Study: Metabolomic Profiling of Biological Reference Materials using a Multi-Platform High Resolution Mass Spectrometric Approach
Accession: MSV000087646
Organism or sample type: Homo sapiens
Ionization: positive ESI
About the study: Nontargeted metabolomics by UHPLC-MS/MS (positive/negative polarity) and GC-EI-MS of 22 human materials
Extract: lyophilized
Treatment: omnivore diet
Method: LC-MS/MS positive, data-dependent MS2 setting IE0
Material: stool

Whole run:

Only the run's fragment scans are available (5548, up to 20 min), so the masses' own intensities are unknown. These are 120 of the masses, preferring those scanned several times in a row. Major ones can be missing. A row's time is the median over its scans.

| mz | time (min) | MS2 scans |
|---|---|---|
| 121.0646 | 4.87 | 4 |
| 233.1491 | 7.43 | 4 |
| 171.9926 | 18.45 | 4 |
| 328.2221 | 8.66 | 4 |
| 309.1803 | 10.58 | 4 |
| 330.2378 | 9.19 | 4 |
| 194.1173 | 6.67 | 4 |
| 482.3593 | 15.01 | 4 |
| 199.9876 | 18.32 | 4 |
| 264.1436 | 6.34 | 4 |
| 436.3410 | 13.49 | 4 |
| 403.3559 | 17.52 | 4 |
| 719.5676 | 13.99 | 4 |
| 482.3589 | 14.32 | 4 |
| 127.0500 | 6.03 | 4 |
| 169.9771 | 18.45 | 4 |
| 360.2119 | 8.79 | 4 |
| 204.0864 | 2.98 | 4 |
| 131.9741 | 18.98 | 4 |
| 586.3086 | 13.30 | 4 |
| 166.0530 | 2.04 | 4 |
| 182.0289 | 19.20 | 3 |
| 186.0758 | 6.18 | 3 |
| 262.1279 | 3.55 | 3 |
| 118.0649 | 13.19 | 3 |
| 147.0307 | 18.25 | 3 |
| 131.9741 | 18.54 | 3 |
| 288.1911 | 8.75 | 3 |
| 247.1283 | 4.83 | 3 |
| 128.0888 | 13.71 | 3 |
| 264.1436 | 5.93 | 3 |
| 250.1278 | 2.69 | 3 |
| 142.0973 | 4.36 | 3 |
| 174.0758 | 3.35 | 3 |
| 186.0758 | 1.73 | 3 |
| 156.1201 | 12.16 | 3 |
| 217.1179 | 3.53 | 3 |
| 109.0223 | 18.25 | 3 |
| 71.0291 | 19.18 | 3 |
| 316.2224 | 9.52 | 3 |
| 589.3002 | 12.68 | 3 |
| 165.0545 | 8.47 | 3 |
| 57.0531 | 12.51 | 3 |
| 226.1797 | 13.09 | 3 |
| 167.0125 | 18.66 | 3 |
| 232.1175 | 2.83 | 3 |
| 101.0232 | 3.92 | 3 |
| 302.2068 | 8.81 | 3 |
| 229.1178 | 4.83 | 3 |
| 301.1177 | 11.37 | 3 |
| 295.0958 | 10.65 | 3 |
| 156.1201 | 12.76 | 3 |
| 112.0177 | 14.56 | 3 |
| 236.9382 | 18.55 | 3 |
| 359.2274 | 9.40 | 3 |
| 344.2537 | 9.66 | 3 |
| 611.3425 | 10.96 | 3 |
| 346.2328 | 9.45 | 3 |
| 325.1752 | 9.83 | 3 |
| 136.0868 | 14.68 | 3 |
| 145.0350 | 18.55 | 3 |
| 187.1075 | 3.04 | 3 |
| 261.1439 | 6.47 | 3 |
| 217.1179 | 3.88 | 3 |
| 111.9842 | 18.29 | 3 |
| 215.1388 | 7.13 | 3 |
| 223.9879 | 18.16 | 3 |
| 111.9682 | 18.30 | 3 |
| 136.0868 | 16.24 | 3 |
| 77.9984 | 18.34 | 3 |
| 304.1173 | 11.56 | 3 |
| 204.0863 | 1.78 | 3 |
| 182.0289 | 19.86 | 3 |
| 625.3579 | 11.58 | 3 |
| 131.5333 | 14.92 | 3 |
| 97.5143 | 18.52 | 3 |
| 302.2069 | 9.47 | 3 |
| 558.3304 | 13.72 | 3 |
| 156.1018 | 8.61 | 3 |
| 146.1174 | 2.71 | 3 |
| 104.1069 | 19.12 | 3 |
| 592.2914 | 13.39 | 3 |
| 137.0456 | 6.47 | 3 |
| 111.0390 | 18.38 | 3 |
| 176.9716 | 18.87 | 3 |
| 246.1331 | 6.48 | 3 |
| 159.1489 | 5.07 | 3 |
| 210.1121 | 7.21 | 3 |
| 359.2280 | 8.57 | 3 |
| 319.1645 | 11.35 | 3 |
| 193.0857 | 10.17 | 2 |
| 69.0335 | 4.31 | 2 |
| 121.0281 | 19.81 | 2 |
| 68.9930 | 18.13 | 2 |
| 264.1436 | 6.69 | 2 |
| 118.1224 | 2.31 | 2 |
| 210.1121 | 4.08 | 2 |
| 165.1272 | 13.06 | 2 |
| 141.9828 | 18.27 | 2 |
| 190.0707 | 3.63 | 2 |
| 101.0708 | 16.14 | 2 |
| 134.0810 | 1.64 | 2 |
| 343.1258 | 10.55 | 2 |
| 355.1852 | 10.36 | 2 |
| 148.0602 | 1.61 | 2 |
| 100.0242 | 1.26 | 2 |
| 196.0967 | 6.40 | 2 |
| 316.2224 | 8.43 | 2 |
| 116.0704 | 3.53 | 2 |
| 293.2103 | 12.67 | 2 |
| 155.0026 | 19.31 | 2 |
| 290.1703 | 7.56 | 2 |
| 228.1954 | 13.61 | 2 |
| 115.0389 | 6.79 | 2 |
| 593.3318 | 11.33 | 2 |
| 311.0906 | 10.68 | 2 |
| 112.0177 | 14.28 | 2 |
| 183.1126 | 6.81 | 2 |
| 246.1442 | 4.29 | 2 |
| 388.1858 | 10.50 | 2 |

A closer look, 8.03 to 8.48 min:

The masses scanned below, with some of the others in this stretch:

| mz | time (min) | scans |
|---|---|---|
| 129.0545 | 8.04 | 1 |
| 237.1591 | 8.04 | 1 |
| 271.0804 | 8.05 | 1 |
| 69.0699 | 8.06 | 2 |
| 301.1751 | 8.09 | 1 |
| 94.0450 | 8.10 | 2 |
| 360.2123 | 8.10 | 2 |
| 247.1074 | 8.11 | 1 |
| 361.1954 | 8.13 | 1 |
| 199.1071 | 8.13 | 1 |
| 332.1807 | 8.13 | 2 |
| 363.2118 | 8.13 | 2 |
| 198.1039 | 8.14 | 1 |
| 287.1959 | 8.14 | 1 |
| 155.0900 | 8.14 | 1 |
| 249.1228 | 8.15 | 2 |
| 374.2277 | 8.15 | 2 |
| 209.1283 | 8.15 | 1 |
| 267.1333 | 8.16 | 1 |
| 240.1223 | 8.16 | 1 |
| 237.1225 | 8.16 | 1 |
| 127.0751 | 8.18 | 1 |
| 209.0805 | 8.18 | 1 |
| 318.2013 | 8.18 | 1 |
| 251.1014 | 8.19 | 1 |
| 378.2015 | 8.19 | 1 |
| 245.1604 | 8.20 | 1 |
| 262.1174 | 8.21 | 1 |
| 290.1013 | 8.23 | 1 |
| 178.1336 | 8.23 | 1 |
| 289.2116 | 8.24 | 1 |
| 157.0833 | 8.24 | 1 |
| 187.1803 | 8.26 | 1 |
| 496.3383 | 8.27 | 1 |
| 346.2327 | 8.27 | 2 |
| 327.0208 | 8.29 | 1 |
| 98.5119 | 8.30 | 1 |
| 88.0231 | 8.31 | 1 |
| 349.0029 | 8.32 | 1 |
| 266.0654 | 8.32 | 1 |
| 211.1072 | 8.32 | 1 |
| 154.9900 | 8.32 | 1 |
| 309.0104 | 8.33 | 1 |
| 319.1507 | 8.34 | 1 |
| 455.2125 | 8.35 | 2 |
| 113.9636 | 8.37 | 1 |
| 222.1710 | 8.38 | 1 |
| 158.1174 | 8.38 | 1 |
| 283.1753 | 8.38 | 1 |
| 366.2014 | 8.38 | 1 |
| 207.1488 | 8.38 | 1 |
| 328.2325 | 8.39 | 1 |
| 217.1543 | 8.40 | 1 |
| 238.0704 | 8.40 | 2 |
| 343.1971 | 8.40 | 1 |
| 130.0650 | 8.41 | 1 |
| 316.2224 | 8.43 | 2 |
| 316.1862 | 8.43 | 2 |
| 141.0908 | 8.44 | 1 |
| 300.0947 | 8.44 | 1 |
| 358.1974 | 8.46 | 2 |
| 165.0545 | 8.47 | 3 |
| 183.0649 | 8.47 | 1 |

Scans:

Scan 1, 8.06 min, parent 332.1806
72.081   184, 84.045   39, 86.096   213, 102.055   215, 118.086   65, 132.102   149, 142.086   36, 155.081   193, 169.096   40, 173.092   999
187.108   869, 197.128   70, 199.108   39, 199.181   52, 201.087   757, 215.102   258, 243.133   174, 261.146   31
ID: Likely formula C14H25N3O6 ([M+H]+, ion C14H26N3O6+). (p = 0.98).
Peaks:
- 243.133 = C11H19N2O4+ (loss of C3H7NO2)
- 215.102 = C9H15N2O4+
- 201.087 = C8H13N2O4+
- 199.181 = C11H23N2O+
- 197.128 = C10H17N2O2+
- 187.108 = C8H15N2O3+
- 173.092 = C7H13N2O3+
- 169.096 = C8H13N2O2+
- 155.081 = C7H11N2O2+
- 132.102 = C6H14NO2+
- 118.086 = C5H12NO2+
- 102.055 = C4H8NO2+
- 86.096 = C5H12N+
- 72.081 = C4H10N+
Ranked candidates for C14H25N3O6 [M+H]+:
- Glu-Ala-Leu, CC(C)CC(NC(=O)C(C)NC(=O)C(N)CCC(=O)O)C(=O)O 8%
- Glu-Ala-Ile, CCC(C)C(NC(=O)C(C)NC(=O)C(N)CCC(=O)O)C(=O)O 5%
- none of these 87%

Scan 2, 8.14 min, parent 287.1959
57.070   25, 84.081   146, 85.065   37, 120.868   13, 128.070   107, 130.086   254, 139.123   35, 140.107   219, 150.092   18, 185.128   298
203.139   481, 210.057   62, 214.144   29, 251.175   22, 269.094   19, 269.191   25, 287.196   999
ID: Likely formula C14H26N2O4 ([M+H]+, ion C14H27N2O4+). (p = 0.97).
Peaks:
- 287.196 = precursor
- 251.175 = C14H23N2O2+ (loss of 2 H2O)
- 214.144 = C11H20NO3+ (loss of C3H7NO)
- 203.139 = C9H19N2O3+ (loss of C5H8O)
- 185.128 = C9H17N2O2+
- 140.107 = C8H14NO+
- 139.123 = C8H15N2+
- 130.086 = C6H12NO2+
- 128.070 = C6H10NO2+
- 85.065 = C5H9O+
- 84.081 = C5H10N+
- 57.070 = C4H9+

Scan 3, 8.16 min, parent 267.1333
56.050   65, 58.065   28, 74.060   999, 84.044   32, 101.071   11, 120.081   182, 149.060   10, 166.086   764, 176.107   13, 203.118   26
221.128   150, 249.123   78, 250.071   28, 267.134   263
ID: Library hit: H-Thr-Phe-OH; C13H18N2O4; [M+H]+; O=C(O)C(Cc1ccccc1)NC(=O)C(N)C(C)O. Isomers are not excluded.
Peaks:
- 267.134 = precursor
- 249.123 = C13H17N2O3+ (loss of H2O)
- 221.128 = C12H17N2O2+ (loss of CH2O2)
- 203.118 = C12H15N2O+ (loss of CH2O2 + H2O)
- 176.107 = C11H14NO+ (loss of C2H5NO3)
- 166.086 = C9H12NO2+
- 149.060 = C9H9O2+
- 120.081 = C8H10N+ phenylalanine immonium
- 101.071 = C4H9N2O+
- 84.044 = C4H6NO+
- 74.060 = C3H8NO+
- 58.065 = C3H8N+
- 56.050 = C3H6N+

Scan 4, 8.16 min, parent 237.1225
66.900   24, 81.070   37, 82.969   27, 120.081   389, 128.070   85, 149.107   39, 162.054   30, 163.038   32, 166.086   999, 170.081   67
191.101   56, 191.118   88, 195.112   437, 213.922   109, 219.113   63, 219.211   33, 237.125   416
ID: Likely formula C12H16N2O3 ([M+H]+, ion C12H17N2O3+). (p = 0.96).
Peaks:
- 237.125 = precursor
- 219.113 = C12H15N2O2+ (loss of H2O)
- 195.112 = C10H15N2O2+ (loss of C2H2O)
- 191.118 = C11H15N2O+ (loss of CH2O2)
- 170.081 = C8H12NO3+ (loss of C4H5N)
- 166.086 = C9H12NO2+ (loss of C3H5NO)
- 128.070 = C6H10NO2+
- 120.081 = C8H10N+
Ranked candidates for C12H16N2O3 [M+H]+:
- Ala-phe, CC(N)C(=O)NC(Cc1ccccc1)C(=O)O 15%
- beta-Ala-Phe, NCCC(=O)NC(Cc1ccccc1)C(=O)O 3%
- none of these 82%

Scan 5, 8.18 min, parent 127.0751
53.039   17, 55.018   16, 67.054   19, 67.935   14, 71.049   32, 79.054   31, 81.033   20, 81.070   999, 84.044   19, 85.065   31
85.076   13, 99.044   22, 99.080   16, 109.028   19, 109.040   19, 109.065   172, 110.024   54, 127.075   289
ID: Composition C7H11O2+; not identified further. (p = 1.00).
Peaks:
- 127.075 = precursor
- 109.065 = C7H9O+ (loss of H2O)
- 81.070 = C6H9+ (loss of CH2O2)

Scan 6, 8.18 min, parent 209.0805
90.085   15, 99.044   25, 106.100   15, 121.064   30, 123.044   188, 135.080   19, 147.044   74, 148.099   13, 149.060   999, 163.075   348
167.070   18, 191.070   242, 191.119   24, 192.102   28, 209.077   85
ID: Composition C11H13O4+; not identified further. (p = 1.00).
Peaks:
- 191.070 = C11H11O3+ (loss of H2O)
- 163.075 = C10H11O2+ (loss of CH2O2)
- 149.060 = C9H9O2+ (loss of C2H4O2)
- 147.044 = C9H7O2+ (loss of C2H6O2)
- 123.044 = C7H7O2+ (loss of C4H6O2)

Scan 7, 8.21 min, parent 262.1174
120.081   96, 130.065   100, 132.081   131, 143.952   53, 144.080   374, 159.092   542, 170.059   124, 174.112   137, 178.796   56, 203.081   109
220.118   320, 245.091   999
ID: Trp-gly, C13H15N3O3, [M+H]+, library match (level 2). SMILES NC(Cc1c[nH]c2ccccc12)C(=O)NCC(=O)O.
Peaks:
- 245.091 = C13H13N2O3+ (loss of NH3)
- 203.081 = C11H11N2O2+ (loss of C2H5NO)
- 170.059 = C11H8NO+ (loss of C2H8N2O2)
- 159.092 = C10H11N2+ tryptophan immonium
- 144.080 = C10H10N+
- 132.081 = C9H10N+
- 130.065 = C9H8N+ indolylmethyl (quinolinium)

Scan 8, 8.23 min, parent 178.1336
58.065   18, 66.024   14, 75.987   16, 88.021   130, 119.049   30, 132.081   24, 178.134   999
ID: Small ions: 132.081 C9H10N+, 58.065 C3H8N+.

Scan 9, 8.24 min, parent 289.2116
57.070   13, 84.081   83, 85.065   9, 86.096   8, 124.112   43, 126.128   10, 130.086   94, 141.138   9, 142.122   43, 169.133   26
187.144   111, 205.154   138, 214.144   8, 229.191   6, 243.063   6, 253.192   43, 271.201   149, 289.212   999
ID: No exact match. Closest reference: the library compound, CC(=O)NC(CCCCNC(C)CO)C(=O)O ([M+H]+ 247.1652), shifted by +42.0470 (+C3H6). (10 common, 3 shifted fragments) Formula C14H28N2O4, [M+H]+. The formula is firmer than the structure.
Peaks:
- 289.212 = precursor
- 271.201 = C14H27N2O3+ (loss of H2O)
- 253.192 = C14H25N2O2+ (loss of 2 H2O)
- 229.191 = C12H25N2O2+ (loss of C2H4O2)
- 214.144 = C11H20NO3+ (loss of C3H9NO)
- 205.154 = C9H21N2O3+ (loss of C5H8O)
- 187.144 = C9H19N2O2+
- 169.133 = C9H17N2O+
- 142.122 = C8H16NO+
- 141.138 = C8H17N2+
- 130.086 = C6H12NO2+
- 126.128 = C8H16N+
- 124.112 = C8H14N+
- 86.096 = C5H12N+
- 84.081 = C5H10N+

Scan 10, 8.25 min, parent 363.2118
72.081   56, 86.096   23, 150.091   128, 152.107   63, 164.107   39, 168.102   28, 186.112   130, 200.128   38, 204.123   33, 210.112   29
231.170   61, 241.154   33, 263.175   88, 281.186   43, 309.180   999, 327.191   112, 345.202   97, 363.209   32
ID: Likely formula C16H30N2O7 ([M+H]+, ion C16H31N2O7+). (p = 0.76).
Peaks:
- 363.209 = precursor
- 345.202 = C16H29N2O6+ (loss of H2O)
- 327.191 = C16H27N2O5+ (loss of 2 H2O)
- 309.180 = C16H25N2O4+ (loss of 3 H2O)
- 281.186 = C15H25N2O3+
- 263.175 = C15H23N2O2+
- 231.170 = C11H23N2O3+
- 186.112 = C9H16NO3+
- 152.107 = C9H14NO+
- 150.091 = C9H12NO+
- 72.081 = C4H10N+

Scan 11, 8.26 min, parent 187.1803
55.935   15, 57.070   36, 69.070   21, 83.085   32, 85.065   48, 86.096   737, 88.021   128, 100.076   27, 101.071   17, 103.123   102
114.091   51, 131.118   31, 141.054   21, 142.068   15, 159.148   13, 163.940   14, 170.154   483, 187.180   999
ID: Likely formula C10H22N2O ([M+H]+, ion C10H23N2O+). (p = 0.96).
Peaks:
- 187.180 = precursor
- 170.154 = C10H20NO+ (loss of NH3)
- 131.118 = C6H15N2O+ (loss of C4H8)
- 114.091 = C6H12NO+ (loss of C4H11N)
- 103.123 = C5H15N2+ (loss of C5H8O)
- 86.096 = C5H12N+
- 85.065 = C5H9O+
- 83.085 = C6H11+
- 57.070 = C4H9+
Ranked candidates for C10H22N2O [M+H]+:
- C5:0 Cadaverine, CCCCC(=O)NCCCCCN (in silico) 6%
- N-(5-aminopentyl)-3-methylbutanamide, CC(C)CC(=O)NCCCCCN (in silico) 5%
- none of these 89%

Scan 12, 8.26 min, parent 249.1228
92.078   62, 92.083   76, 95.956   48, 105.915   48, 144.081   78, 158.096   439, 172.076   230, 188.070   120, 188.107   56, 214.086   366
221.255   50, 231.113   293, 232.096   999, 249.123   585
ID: Likely formula C13H16N2O3 ([M+H]+, ion C13H17N2O3+). (p = 0.78).
Peaks:
- 249.123 = precursor
- 232.096 = C13H14NO3+ (loss of NH3)
- 231.113 = C13H15N2O2+ (loss of H2O)
- 214.086 = C13H12NO2+ (loss of H2O + NH3)
- 188.107 = C12H14NO+ (loss of CH3NO2)
- 188.070 = C11H10NO2+ (loss of C2H7NO)
- 172.076 = C11H10NO+ (loss of C2H7NO2)
- 158.096 = C11H12N+ (loss of C2H5NO3)
- 144.081 = C10H10N+
Ranked candidates for C13H16N2O3 [M+H]+:
- 2-amino-3-[2-(2-hydroxyethyl)-1H-indol-3-yl]propanoic acid, NC(Cc1c(CCO)[nH]c2ccccc12)C(=O)O 19%
- NC(CC12OCCC1Nc1ccccc12)C(=O)O 3%
- NC(CC12CCOC1Nc1ccccc12)C(=O)O 3%
- none of these 75%

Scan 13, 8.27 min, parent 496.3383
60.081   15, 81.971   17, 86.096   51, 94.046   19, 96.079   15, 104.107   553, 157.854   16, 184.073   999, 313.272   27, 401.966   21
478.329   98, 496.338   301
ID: lysophosphatidylcholine; LPC 16:0; C24H50NO7P; [M+H]+. Branching and the place of the chain on the backbone are not determined.
Peaks:
- 496.338 = precursor
- 478.329 = C24H49NO6P+ (loss of H2O)
- 184.073 = C5H15NO4P+
- 104.107 = C5H14NO+
- 86.096 = C5H12N+

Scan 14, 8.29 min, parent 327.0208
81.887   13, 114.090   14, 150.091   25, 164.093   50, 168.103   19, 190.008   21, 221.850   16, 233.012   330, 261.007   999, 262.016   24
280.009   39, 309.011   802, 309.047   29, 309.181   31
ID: Tentatively Hirudonucleodisulfide b, CSc1c(C(O)CO)sc2nc3[nH]c(=O)[nH]c(=O)c3nc12 (C11H10N4O4S2, [M+H]+). (p = 0.68).
Peaks:
- 309.011 = C11H9N4O3S2+ (loss of H2O)
- 233.012 = C9H5N4O2S+ (loss of C2H6O2S)
Ranked candidates for C11H10N4O4S2 [M+H]+:
- Hirudonucleodisulfide b, CSc1c(C(O)CO)sc2nc3[nH]c(=O)[nH]c(=O)c3nc12 68%
- none of these 32%

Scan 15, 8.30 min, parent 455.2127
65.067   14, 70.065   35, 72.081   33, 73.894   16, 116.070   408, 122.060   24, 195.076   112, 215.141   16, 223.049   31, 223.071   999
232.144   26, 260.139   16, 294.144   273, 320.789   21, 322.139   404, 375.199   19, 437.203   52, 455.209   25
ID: Ion formula probably C20H31N4O8+. This ion alone may not settle the call. (p = 0.58).
Peaks:
- 455.209 = precursor
- 437.203 = C20H29N4O7+ (loss of H2O)
- 322.139 = C15H20N3O5+
- 294.144 = C14H20N3O4+
- 223.071 = C10H11N2O4+
- 195.076 = C9H11N2O3+
- 116.070 = C5H10NO2+

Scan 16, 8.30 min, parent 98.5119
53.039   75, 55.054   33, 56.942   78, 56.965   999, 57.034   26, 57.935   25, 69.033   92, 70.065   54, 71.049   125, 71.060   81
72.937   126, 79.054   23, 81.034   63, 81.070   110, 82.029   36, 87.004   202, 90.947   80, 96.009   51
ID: No annotation.

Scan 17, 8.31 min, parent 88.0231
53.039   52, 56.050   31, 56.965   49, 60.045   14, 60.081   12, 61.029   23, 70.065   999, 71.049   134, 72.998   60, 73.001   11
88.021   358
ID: No annotation.

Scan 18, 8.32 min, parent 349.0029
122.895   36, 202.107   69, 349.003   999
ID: Comes out with scan 14, and together they fit one molecule, C11H10N4O4S2, as [M+H]+ there and [M+Na]+ here. The ion is then C11H10N4NaO4S2+.

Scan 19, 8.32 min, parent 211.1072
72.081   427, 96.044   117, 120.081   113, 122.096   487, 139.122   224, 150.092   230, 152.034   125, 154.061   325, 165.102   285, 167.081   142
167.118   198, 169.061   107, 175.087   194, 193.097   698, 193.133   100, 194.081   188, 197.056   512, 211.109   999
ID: Mass differences fit H2O to 193.097, 2 H2O to 175.087, CO2 to 167.118, CH2O2 to 165.102. Small ions: 169.061 C7H9N2O3+, 167.118 C9H15N2O+, 167.081 C8H11N2O2+, 165.102 C9H13N2O+, 154.061 C6H8N3O2+, 139.122 C8H15N2+, 122.096 C8H12N+, 120.081 C8H10N+, 96.044 C5H6NO+, 72.081 C4H10N+. Often a marker: 120.081 (phenylalanine immonium); isomers are possible.

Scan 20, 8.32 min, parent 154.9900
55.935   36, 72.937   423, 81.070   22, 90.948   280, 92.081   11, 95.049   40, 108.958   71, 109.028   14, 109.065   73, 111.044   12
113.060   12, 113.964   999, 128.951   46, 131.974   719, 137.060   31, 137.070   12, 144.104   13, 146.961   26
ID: Reads as inorganic or metal-containing ion. (p = 0.80)

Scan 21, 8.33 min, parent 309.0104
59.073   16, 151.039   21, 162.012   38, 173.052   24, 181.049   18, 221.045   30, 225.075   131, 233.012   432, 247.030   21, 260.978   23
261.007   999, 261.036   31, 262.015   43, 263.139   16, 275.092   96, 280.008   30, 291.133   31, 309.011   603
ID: Appears at about the same time as scan 14, and the two masses fit one molecule, C11H10N4O4S2, as [M+H]+ there and [M+H-H2O]+ here. The ion is then C11H9N4O3S2+.
Peaks:
- 309.011 = precursor
- 233.012 = C9H5N4O2S+ (loss of C2H4OS)

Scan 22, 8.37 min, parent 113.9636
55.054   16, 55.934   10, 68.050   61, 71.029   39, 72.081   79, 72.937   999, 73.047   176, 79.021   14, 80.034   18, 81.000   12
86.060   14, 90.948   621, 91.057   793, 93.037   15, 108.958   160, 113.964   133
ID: Probably not a sample metabolite as such: iron adduct ion, FeC2H4NO+. (p = 0.97)

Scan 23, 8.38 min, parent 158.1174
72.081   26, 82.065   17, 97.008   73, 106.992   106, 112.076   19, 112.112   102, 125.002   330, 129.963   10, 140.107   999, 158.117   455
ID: Likely formula C8H15NO2 ([M+H]+, ion C8H16NO2+). (p = 0.87).
Peaks:
- 158.117 = precursor
- 140.107 = C8H14NO+ (loss of H2O)
- 112.112 = C7H14N+ (loss of CH2O2)
Ranked candidates for C8H15NO2 [M+H]+:
- 1-[(2S)-2-hydroxypropyl]piperidin-2-one, CC(O)CN1CCCCC1=O 21%
- none of these 79%

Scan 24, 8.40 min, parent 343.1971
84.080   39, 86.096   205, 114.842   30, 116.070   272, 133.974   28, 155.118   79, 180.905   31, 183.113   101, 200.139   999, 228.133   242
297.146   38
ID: Likely formula C15H26N4O5 ([M+H]+, ion C15H27N4O5+). (p = 0.97).
Peaks:
- 228.133 = C10H18N3O3+
- 200.139 = C9H18N3O2+
- 183.113 = C9H15N2O2+
- 155.118 = C8H15N2O+
- 116.070 = C5H10NO2+
- 86.096 = C5H12N+
Ranked candidates for C15H26N4O5 [M+H]+:
- Asn-Ile-Pro, CCC(C)C(NC(=O)C(N)CC(N)=O)C(=O)N1CCCC1C(=O)O 27%
- Asn-Leu-Pro, CC(C)CC(NC(=O)C(N)CC(N)=O)C(=O)N1CCCC1C(=O)O 9%
- none of these 64%

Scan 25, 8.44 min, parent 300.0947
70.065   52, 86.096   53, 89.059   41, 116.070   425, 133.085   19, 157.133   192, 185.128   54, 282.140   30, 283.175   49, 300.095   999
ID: Likely formula C13H15N3O4 ([M+Na]+, ion C13H15N3NaO4+). This ion alone may not settle the call. (p = 0.77).
Peaks:
- 300.095 = precursor
- 116.070 = C5H10NO2+
- 89.059 = C4H9O2+
- 86.096 = C5H12N+
- 70.065 = C4H8N+

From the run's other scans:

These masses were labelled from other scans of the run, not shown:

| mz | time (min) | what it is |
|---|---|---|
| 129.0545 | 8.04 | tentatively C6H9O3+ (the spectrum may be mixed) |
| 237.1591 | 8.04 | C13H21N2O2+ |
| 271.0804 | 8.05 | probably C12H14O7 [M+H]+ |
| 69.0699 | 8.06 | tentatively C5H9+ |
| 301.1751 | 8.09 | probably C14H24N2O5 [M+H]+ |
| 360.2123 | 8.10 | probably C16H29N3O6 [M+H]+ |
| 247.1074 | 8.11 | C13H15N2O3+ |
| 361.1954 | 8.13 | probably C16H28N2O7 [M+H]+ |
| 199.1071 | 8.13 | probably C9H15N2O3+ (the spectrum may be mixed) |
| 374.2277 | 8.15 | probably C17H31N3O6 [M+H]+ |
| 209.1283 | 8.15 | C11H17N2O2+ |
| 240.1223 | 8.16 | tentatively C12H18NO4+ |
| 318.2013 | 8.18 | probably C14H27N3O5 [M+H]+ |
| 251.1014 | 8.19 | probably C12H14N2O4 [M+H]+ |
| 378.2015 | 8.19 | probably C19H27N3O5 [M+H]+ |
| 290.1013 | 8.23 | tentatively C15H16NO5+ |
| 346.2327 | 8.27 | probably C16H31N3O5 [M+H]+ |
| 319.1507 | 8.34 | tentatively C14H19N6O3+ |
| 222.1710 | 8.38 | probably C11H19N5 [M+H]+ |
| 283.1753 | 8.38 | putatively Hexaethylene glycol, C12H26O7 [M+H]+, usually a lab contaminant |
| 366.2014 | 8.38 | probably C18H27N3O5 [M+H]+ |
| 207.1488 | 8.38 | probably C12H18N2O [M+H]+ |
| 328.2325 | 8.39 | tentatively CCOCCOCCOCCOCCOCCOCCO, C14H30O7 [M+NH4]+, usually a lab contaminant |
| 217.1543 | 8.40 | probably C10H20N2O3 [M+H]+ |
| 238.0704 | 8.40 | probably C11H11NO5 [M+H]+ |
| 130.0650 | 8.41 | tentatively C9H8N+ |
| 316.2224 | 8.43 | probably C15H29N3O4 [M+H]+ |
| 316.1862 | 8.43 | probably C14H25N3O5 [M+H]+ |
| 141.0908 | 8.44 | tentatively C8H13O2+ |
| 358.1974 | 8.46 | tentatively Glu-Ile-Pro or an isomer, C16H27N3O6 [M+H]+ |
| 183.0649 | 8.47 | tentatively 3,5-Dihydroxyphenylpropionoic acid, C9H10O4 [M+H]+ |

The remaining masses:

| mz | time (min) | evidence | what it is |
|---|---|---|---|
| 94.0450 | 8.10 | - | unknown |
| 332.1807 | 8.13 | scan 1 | probably C14H25N3O6 [M+H]+ |
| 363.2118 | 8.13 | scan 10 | probably C16H30N2O7 [M+H]+ |
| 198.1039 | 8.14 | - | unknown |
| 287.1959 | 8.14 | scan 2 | probably C14H26N2O4 [M+H]+ |
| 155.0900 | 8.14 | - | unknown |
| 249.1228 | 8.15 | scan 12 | probably C13H16N2O3 [M+H]+ |
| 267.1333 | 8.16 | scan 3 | putatively H-Thr-Phe-OH, C13H18N2O4 [M+H]+ |
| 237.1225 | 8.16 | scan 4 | probably C12H16N2O3 [M+H]+ |
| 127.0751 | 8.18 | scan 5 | C7H11O2+ |
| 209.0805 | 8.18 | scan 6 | C11H13O4+ |
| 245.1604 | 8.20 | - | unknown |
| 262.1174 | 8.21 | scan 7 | putatively Trp-gly, C13H15N3O3 [M+H]+ |
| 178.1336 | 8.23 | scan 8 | unknown |
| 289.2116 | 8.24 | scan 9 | probably C14H28N2O4 [M+H]+ |
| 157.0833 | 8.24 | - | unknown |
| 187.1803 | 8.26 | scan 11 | probably C10H22N2O [M+H]+ |
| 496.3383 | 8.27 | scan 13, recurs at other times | LPC 16:0, C24H50NO7P [M+H]+ (perhaps background, or a peak's tail) |
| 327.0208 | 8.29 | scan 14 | tentatively Hirudonucleodisulfide b, C11H10N4O4S2 [M+H]+ |
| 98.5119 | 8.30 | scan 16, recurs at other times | unknown (perhaps background, or a peak's tail) |
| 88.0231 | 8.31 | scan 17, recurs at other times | unknown (perhaps background, or a peak's tail) |
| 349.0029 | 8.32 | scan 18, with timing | probably [M+Na]+ of the molecule that gives 327.0208 (tentatively Hirudonucleodisulfide b) |
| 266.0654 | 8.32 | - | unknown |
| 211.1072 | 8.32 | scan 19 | unknown |
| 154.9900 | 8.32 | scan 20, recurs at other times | probably an inorganic or metal-containing ion (perhaps background, or a peak's tail) |
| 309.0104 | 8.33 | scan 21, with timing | probably [M+H-H2O]+ of the molecule that gives 327.0208 (tentatively Hirudonucleodisulfide b) |
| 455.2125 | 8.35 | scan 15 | tentatively C20H31N4O8+ |
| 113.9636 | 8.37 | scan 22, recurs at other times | probably an iron adduct ion (perhaps background, or a peak's tail) |
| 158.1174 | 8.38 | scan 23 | probably C8H15NO2 [M+H]+ |
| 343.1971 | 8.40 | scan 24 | probably C15H26N4O5 [M+H]+ |
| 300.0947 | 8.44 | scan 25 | probably C13H15N3O4 [M+Na]+ |
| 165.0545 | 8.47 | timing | probably [M+H-H2O]+ of the molecule that gives 183.0649 (tentatively 3,5-Dihydroxyphenylpropionoic acid) |

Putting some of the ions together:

- At 8.29 min, 3 masses probably come from one molecule, tentatively Hirudonucleodisulfide b (C11H10N4O4S2): 327.0208 [M+H]+, 349.0029 [M+Na]+ and 309.0104 [M+H-H2O]+.
- At 8.47 min, 2 masses probably come from one molecule, tentatively 3,5-Dihydroxyphenylpropionoic acid (C9H10O4): 183.0649 [M+H]+ and 165.0545 [M+H-H2O]+.